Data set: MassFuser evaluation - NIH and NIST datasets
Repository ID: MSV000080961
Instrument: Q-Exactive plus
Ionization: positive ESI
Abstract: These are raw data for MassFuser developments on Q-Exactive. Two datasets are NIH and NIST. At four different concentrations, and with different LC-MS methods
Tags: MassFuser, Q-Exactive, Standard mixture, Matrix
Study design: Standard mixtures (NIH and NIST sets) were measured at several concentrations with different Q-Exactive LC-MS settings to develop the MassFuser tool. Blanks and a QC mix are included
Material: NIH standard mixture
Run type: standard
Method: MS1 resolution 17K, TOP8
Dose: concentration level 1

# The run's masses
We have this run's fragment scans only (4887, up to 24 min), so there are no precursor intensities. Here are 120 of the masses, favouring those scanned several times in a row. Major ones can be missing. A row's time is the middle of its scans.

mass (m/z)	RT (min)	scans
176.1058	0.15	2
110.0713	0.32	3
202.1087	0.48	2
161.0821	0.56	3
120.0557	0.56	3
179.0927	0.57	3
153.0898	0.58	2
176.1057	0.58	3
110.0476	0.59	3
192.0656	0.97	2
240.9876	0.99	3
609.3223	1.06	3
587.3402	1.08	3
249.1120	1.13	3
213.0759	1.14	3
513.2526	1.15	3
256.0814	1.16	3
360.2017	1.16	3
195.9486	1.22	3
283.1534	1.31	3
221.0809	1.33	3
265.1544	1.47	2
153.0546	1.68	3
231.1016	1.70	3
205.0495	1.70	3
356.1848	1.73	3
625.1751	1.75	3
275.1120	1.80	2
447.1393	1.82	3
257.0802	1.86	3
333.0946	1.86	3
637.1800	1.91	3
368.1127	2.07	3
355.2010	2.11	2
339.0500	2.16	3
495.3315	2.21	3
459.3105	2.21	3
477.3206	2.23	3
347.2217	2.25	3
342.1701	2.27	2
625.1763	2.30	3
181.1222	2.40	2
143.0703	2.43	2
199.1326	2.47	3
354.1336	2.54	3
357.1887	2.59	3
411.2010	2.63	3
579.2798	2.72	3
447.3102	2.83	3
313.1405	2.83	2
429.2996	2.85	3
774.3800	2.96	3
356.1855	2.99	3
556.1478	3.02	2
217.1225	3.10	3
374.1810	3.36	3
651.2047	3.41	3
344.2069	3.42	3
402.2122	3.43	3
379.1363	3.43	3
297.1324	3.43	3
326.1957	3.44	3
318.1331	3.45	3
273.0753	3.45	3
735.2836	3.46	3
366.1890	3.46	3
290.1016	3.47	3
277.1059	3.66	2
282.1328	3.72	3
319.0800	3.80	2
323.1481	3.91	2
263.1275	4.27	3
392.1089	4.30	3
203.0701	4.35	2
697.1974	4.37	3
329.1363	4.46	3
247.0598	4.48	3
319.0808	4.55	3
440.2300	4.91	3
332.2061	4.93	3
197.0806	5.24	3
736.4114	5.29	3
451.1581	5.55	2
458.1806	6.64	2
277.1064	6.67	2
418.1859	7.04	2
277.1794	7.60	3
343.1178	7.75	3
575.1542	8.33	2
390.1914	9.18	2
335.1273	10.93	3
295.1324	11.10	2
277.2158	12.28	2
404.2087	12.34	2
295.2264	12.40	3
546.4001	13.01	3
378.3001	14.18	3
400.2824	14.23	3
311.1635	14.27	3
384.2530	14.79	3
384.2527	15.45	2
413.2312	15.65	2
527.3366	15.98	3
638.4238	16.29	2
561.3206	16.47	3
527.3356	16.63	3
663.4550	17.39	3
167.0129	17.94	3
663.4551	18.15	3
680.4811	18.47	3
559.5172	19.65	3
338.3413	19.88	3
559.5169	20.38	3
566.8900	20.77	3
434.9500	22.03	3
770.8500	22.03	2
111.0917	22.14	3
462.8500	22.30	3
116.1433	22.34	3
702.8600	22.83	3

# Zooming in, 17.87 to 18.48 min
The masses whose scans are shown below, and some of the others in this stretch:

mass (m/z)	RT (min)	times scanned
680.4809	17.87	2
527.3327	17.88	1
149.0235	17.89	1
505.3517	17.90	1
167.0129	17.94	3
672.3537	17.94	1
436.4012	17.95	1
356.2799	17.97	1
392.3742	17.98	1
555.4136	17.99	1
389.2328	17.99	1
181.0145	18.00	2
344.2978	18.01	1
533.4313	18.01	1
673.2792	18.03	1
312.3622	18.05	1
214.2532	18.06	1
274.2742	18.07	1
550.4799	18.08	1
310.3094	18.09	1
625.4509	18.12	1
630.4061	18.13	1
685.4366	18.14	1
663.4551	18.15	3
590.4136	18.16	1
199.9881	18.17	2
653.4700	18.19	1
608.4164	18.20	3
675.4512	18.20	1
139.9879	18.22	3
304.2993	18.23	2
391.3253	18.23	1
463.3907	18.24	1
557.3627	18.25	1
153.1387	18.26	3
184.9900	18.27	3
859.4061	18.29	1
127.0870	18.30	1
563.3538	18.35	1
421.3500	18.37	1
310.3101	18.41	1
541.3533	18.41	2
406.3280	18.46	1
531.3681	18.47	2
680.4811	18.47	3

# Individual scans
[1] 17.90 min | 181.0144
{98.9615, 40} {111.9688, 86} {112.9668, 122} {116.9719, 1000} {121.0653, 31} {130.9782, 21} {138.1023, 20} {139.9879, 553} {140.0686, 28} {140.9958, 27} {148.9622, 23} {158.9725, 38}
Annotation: Likely inorganic or metal-containing ion.

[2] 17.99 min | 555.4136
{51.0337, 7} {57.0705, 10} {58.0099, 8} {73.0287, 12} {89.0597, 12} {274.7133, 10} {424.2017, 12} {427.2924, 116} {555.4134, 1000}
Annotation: Tentative composition C32H56N2NaO4+. This ion alone may not settle the call.
Peak assignments:
  m/z 555.4134 precursor
  m/z 427.2924 C24H40N2NaO3+
  m/z 73.0287 C3H5O2+
  m/z 57.0705 C4H9+

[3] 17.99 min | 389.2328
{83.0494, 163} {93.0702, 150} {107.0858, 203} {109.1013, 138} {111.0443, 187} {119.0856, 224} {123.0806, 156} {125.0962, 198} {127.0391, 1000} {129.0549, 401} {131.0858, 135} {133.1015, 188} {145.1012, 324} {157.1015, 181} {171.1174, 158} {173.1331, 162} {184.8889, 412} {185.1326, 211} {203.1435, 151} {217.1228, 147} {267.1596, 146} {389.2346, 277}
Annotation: Tentative composition C23H33O5+.
Peak assignments:
  m/z 389.2346 precursor
  m/z 267.1596 C15H23O4+
  m/z 217.1228 C14H17O2+
  m/z 203.1435 C14H19O+
  m/z 185.1326 C14H17+
  m/z 173.1331 C13H17+
  m/z 171.1174 C13H15+
  m/z 157.1015 C12H13+
  m/z 145.1012 C11H13+
  m/z 133.1015 C10H13+
  m/z 131.0858 C10H11+
  m/z 129.0549 C6H9O3+
  m/z 127.0391 C6H7O3+
  m/z 125.0962 C8H13O+
  m/z 123.0806 C8H11O+
  m/z 119.0856 C9H11+
  m/z 111.0443 C6H7O2+
  m/z 109.1013 C8H13+
  m/z 107.0858 C8H11+
  m/z 93.0702 C7H9+
  m/z 83.0494 C5H7O+

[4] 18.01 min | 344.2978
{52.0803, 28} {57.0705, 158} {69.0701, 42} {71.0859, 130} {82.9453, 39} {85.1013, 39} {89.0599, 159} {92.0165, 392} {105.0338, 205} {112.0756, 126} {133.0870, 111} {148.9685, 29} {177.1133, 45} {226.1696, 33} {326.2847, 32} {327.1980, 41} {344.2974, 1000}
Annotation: By mass alone: 89.0599 C4H9O2+, 85.1013 C6H13+, 71.0859 C5H11+, 69.0701 C5H9+, 57.0705 C4H9+.

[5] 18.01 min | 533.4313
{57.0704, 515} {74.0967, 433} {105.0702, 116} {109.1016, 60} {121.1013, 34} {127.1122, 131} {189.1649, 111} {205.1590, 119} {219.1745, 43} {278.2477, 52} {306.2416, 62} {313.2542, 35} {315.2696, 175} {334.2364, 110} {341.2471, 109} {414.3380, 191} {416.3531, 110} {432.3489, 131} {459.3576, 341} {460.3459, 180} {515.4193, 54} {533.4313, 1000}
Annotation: Tentative composition C32H57N2O4+.
Peak assignments:
  m/z 533.4313 precursor
  m/z 515.4193 C32H55N2O3+ (loss of H2O)
  m/z 459.3576 C28H47N2O3+ (loss of C4H10O)
  m/z 432.3489 C27H46NO3+
  m/z 416.3531 C27H46NO2+
  m/z 414.3380 C27H44NO2+
  m/z 334.2364 C20H32NO3+
  m/z 315.2696 C22H35O+
  m/z 313.2542 C22H33O+
  m/z 306.2416 C19H32NO2+
  m/z 278.2477 C18H32NO+
  m/z 219.1745 C15H23O+
  m/z 205.1590 C14H21O+
  m/z 127.1122 C8H15O+
  m/z 121.1013 C9H13+
  m/z 109.1016 C8H13+
  m/z 105.0702 C8H9+
  m/z 74.0967 C4H12N+
  m/z 57.0704 C4H9+

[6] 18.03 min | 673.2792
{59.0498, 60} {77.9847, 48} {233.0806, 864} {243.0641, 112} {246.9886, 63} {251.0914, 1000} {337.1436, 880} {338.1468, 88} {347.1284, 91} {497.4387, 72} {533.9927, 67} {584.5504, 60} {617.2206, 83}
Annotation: Tentative composition C42H41O8+.
Peak assignments:
  m/z 617.2206 C38H33O8+ (loss of C4H8)
  m/z 347.1284 C22H19O4+
  m/z 337.1436 C21H21O4+
  m/z 251.0914 C13H15O5+
  m/z 243.0641 C14H11O4+
  m/z 233.0806 C13H13O4+
  m/z 59.0498 C3H7O+

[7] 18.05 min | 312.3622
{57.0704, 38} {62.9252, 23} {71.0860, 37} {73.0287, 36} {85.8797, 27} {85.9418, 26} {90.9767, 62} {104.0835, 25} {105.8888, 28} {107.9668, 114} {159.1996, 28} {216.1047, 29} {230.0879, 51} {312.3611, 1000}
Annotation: By mass alone: 73.0287 C3H5O2+, 71.0860 C5H11+, 57.0704 C4H9+.

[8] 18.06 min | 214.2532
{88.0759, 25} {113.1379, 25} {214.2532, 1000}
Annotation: The ion is C14H32N+. A better scan would help confirm this.

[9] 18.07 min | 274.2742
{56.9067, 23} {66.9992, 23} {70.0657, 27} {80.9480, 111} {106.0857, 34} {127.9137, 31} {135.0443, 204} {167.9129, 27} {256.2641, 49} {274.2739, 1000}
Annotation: The ion is C16H36NO2+.

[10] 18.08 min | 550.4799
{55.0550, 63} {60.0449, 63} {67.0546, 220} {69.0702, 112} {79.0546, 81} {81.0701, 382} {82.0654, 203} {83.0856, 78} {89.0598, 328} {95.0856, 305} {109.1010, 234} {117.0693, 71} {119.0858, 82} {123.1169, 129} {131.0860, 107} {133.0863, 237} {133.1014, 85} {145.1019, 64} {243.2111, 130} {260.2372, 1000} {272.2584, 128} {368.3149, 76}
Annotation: Tentatively the lipid Cer 34:3;O3 (C34H63NO4, [M+H]+).
Peak assignments:
  m/z 368.3149 C22H42NO3+
  m/z 272.2584 C16H34NO2+
  m/z 260.2372 C18H30N+
  m/z 243.2111 C18H27+
  m/z 145.1019 C11H13+
  m/z 133.1014 C10H13+
  m/z 131.0860 C10H11+
  m/z 123.1169 C9H15+
  m/z 119.0858 C9H11+
  m/z 117.0693 C9H9+
  m/z 109.1010 C8H13+
  m/z 95.0856 C7H11+
  m/z 83.0856 C6H11+
  m/z 82.0654 C5H8N+
  m/z 81.0701 C6H9+
  m/z 79.0546 C6H7+
  m/z 69.0702 C5H9+
  m/z 67.0546 C5H7+
  m/z 60.0449 C2H6NO+
  m/z 55.0550 C4H7+

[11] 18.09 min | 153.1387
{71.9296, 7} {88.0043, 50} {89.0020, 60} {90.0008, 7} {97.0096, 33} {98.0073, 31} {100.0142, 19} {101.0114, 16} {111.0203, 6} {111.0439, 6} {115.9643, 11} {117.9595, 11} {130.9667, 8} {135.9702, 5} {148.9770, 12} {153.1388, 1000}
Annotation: Tentative composition C9H17N2+. This ion alone may not settle the call.

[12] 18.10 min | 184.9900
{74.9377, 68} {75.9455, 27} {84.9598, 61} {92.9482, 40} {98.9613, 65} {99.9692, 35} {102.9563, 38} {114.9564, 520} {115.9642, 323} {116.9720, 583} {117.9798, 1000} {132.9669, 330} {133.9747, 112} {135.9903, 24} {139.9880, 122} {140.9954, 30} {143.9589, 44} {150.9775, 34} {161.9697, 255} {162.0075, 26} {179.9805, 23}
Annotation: Likely inorganic or metal-containing ion.

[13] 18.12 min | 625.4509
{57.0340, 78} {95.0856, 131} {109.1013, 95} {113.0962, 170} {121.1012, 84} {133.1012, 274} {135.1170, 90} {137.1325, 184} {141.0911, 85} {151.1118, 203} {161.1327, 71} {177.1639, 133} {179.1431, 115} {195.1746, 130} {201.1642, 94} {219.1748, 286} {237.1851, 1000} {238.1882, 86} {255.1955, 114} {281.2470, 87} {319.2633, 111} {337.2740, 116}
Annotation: By mass alone: 161.1327 C12H17+, 151.1118 C10H15O+, 141.0911 C8H13O2+, 137.1325 C10H17+, 135.1170 C10H15+, 133.1012 C10H13+, 121.1012 C9H13+, 113.0962 C7H13O+, 109.1013 C8H13+, 95.0856 C7H11+, 57.0340 C3H5O+. Ranked ion formulas (unconfirmed): C32H65O11+ 0.43.

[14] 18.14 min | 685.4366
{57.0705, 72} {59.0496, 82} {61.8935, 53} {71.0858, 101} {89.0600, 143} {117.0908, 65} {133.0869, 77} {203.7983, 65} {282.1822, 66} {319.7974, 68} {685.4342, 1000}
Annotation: The ion is C42H63NaO4P+. This ion alone may not settle the call.

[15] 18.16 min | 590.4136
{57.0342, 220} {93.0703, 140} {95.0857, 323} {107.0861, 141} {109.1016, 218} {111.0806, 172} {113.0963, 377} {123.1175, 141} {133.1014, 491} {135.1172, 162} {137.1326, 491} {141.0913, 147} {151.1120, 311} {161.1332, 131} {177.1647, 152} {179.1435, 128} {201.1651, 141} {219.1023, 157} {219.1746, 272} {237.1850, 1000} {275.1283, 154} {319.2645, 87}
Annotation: By mass alone: 161.1332 C12H17+, 151.1120 C10H15O+, 141.0913 C8H13O2+, 137.1326 C10H17+, 135.1172 C10H15+, 133.1014 C10H13+, 123.1175 C9H15+, 113.0963 C7H13O+, 111.0806 C7H11O+, 109.1016 C8H13+, 107.0861 C8H11+, 95.0857 C7H11+, 93.0703 C7H9+, 57.0342 C3H5O+.

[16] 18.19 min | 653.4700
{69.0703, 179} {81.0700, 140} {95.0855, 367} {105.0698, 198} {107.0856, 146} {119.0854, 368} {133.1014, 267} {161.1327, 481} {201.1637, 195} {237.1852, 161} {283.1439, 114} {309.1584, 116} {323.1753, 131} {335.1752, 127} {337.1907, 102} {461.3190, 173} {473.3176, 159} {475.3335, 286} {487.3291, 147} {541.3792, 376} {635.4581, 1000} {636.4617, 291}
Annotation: Mass differences fit H2O to 635.4581. By mass alone: 161.1327 C12H17+, 133.1014 C10H13+, 119.0854 C9H11+, 107.0856 C8H11+, 105.0698 C8H9+, 95.0855 C7H11+, 81.0700 C6H9+, 69.0703 C5H9+. Ranked ion formulas (unconfirmed): C43H61N2O3+ 0.12.

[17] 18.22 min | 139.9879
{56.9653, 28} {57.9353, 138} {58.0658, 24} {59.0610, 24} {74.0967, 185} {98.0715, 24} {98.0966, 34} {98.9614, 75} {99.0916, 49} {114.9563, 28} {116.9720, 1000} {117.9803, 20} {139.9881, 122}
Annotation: Reads as nickel adduct ion (NiC4H6N2+).

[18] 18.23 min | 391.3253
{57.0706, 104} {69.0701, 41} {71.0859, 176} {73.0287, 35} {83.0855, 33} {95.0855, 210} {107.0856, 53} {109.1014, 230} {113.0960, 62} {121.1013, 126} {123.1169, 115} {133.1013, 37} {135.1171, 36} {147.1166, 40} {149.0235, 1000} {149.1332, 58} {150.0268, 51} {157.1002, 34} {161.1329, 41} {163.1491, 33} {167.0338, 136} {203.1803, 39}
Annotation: By mass alone: 149.1332 C11H17+, 123.1169 C9H15+, 121.1013 C9H13+, 109.1014 C8H13+, 107.0856 C8H11+, 95.0855 C7H11+, 71.0859 C5H11+, 57.0706 C4H9+.

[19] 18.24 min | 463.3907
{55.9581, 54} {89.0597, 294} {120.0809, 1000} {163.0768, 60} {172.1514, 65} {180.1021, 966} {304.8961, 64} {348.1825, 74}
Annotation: Tentative composition C28H51N2O3+.
Peak assignments:
  m/z 180.1021 C10H14NO2+
  m/z 120.0809 C8H10N+

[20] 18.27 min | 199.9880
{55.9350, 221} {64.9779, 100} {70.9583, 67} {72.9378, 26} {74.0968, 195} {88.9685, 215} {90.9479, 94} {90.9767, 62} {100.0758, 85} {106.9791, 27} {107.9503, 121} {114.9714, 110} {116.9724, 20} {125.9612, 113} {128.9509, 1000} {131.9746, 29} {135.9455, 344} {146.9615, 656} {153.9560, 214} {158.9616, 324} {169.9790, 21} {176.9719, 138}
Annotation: Likely inorganic or metal-containing ion.

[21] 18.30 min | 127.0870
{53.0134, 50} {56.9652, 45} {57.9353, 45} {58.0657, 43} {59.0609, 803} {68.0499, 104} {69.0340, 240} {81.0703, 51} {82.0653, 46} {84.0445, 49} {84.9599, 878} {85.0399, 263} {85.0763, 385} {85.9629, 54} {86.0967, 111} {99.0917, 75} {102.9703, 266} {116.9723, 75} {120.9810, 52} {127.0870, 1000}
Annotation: Ion C6H11N2O+, likely [M+H]+ of C6H10N2O; structure open.
Possible structures for C6H10N2O [M+H]+ (probability):
  0.28 2,4-dimethyl-4,5-dihydro-1H-pyrimidin-6-one, CC1=NC(C)CC(=O)N1
  0.03 CC=CC(=O)NC(C)=N (in silico)
  0.69 other
Peak assignments:
  m/z 127.0870 precursor
  m/z 99.0917 C5H11N2+ (loss of CO)
  m/z 85.0763 C4H9N2+ (loss of C2H2O)
  m/z 85.0399 C3H5N2O+ (loss of C3H6)
  m/z 84.0445 C4H6NO+ (loss of C2H5N)
  m/z 82.0653 C5H8N+ (loss of CH3NO)
  m/z 69.0340 C4H5O+ (loss of C2H6N2)
  m/z 68.0499 C4H6N+ (loss of C2H5NO)
  m/z 59.0609 C2H7N2+ (loss of C4H4O)
  m/z 58.0657 C3H8N+ (loss of C3H3NO)
  m/z 53.0134 C2HN2+ (loss of C4H10O)

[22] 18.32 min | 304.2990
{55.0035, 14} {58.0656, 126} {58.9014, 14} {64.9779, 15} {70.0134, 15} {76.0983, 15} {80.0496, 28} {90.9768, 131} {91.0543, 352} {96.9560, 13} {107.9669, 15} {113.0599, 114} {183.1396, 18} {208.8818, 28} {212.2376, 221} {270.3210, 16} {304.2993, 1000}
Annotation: Benzododecinium, CCCCCCCCCCCC[N+](C)(C)Cc1ccccc1 or a close isomer (C21H38N, [M]+). Likely class: Benzene and substituted derivatives.
Peak assignments:
  m/z 304.2993 precursor
  m/z 212.2376 C14H30N+ (loss of C7H8)
  m/z 91.0543 C7H7+
  m/z 80.0496 C5H6N+
  m/z 58.0656 C3H8N+

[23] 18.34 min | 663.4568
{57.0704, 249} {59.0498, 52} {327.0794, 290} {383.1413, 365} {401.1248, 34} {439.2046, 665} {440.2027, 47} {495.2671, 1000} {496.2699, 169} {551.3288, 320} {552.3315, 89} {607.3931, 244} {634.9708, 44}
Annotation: Likely Tris(2,4-di-tert-butylphenyl)phosphate, CC(C)(C)c1ccc(OP(=O)(Oc2ccc(C(C)(C)C)cc2C(C)(C)C)Oc2ccc(C(C)(C)C)cc2C(C)(C)C)c(C(C)(C)C)c1 (C42H63O4P, [M+H]+). Likely class: Organic phosphoric acids and derivatives.
Possible structures for C42H63O4P [M+H]+ (probability):
  0.81 Tris(2,4-di-tert-butylphenyl)phosphate, CC(C)(C)c1ccc(OP(=O)(Oc2ccc(C(C)(C)C)cc2C(C)(C)C)Oc2ccc(C(C)(C)C)cc2C(C)(C)C)c(C(C)(C)C)c1
  0.19 other
Peak assignments:
  m/z 607.3931 C38H56O4P+ (loss of C4H8)
  m/z 551.3288 C34H48O4P+
  m/z 495.2671 C30H40O4P+
  m/z 439.2046 C26H32O4P+
  m/z 383.1413 C22H24O4P+
  m/z 59.0498 C3H7O+
  m/z 57.0704 C4H9+ (*C(C)(C)C)

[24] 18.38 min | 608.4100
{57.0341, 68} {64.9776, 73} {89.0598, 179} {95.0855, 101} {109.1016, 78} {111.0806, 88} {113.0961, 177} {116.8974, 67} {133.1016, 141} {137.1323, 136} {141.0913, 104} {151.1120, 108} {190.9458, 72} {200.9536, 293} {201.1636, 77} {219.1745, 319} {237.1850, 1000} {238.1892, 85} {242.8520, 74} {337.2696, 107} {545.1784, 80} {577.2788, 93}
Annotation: By mass alone: 151.1120 C10H15O+, 141.0913 C8H13O2+, 137.1323 C10H17+, 133.1016 C10H13+, 111.0806 C7H11O+, 109.1016 C8H13+, 95.0855 C7H11+, 89.0598 C4H9O2+, 57.0341 C3H5O+.

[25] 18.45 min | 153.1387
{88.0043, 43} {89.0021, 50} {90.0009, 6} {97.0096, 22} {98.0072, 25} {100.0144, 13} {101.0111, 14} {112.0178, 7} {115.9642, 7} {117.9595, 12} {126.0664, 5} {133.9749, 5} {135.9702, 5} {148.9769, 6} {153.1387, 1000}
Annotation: Tentative composition C9H17N2+. This ion alone may not settle the call.

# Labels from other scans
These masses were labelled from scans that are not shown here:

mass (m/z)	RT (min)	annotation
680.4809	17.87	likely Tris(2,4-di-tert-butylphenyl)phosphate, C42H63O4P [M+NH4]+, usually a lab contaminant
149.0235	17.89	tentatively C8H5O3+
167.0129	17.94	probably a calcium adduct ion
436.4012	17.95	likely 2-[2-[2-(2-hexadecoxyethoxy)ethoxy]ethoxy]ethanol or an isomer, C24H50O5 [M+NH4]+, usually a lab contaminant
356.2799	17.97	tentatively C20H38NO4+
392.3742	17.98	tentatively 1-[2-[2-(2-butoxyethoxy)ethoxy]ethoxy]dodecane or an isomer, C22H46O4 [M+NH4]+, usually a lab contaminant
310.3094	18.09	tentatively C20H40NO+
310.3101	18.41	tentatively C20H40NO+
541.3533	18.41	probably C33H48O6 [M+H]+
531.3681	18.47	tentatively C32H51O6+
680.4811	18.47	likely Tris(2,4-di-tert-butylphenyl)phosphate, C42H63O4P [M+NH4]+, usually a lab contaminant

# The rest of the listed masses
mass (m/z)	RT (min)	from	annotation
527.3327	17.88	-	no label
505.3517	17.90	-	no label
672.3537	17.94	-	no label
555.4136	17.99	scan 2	tentatively C32H56N2NaO4+
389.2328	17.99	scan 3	tentatively C23H33O5+
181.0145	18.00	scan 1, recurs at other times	probably an inorganic or metal-containing ion (perhaps background, or a peak's tail)
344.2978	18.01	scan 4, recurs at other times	no label (perhaps background, or a peak's tail)
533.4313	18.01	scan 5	tentatively C32H57N2O4+
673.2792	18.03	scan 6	tentatively C42H41O8+
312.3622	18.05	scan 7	no label
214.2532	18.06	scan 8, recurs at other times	probably C14H32N+ (perhaps background, or a peak's tail)
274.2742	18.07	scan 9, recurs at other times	probably C16H36NO2+ (perhaps background, or a peak's tail)
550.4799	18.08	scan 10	tentatively Cer 34:3;O3, C34H63NO4 [M+H]+
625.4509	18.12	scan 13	no label
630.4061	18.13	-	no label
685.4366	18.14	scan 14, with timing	probably [M+Na]+ of the molecule that gives 663.4551 (likely Tris(2,4-di-tert-butylphenyl)phosphate), usually a lab contaminant
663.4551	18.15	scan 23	likely Tris(2,4-di-tert-butylphenyl)phosphate, C42H63O4P [M+H]+, usually a lab contaminant
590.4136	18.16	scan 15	no label
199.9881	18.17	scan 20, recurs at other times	probably an inorganic or metal-containing ion (perhaps background, or a peak's tail)
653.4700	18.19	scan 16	no label
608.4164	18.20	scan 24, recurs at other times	no label (perhaps background, or a peak's tail)
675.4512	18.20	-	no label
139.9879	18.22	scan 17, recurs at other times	probably a nickel adduct ion (perhaps background, or a peak's tail)
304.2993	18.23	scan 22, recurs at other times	Benzododecinium or an isomer, C21H38N [M]+, usually a lab contaminant (perhaps background, or a peak's tail)
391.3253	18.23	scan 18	no label
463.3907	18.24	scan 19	tentatively C28H51N2O3+
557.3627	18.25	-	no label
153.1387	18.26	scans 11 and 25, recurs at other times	tentatively C9H17N2+ (perhaps background, or a peak's tail)
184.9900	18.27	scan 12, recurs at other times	probably an inorganic or metal-containing ion (perhaps background, or a peak's tail)
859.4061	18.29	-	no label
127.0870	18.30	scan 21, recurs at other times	probably C6H10N2O [M+H]+ (perhaps background, or a peak's tail)
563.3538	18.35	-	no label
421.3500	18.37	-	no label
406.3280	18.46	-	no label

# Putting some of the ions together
- At 18.15 min, 2 masses probably come from one molecule, likely Tris(2,4-di-tert-butylphenyl)phosphate (C42H63O4P), usually a lab contaminant: 663.4551 [M+H]+ and 685.4366 [M+Na]+.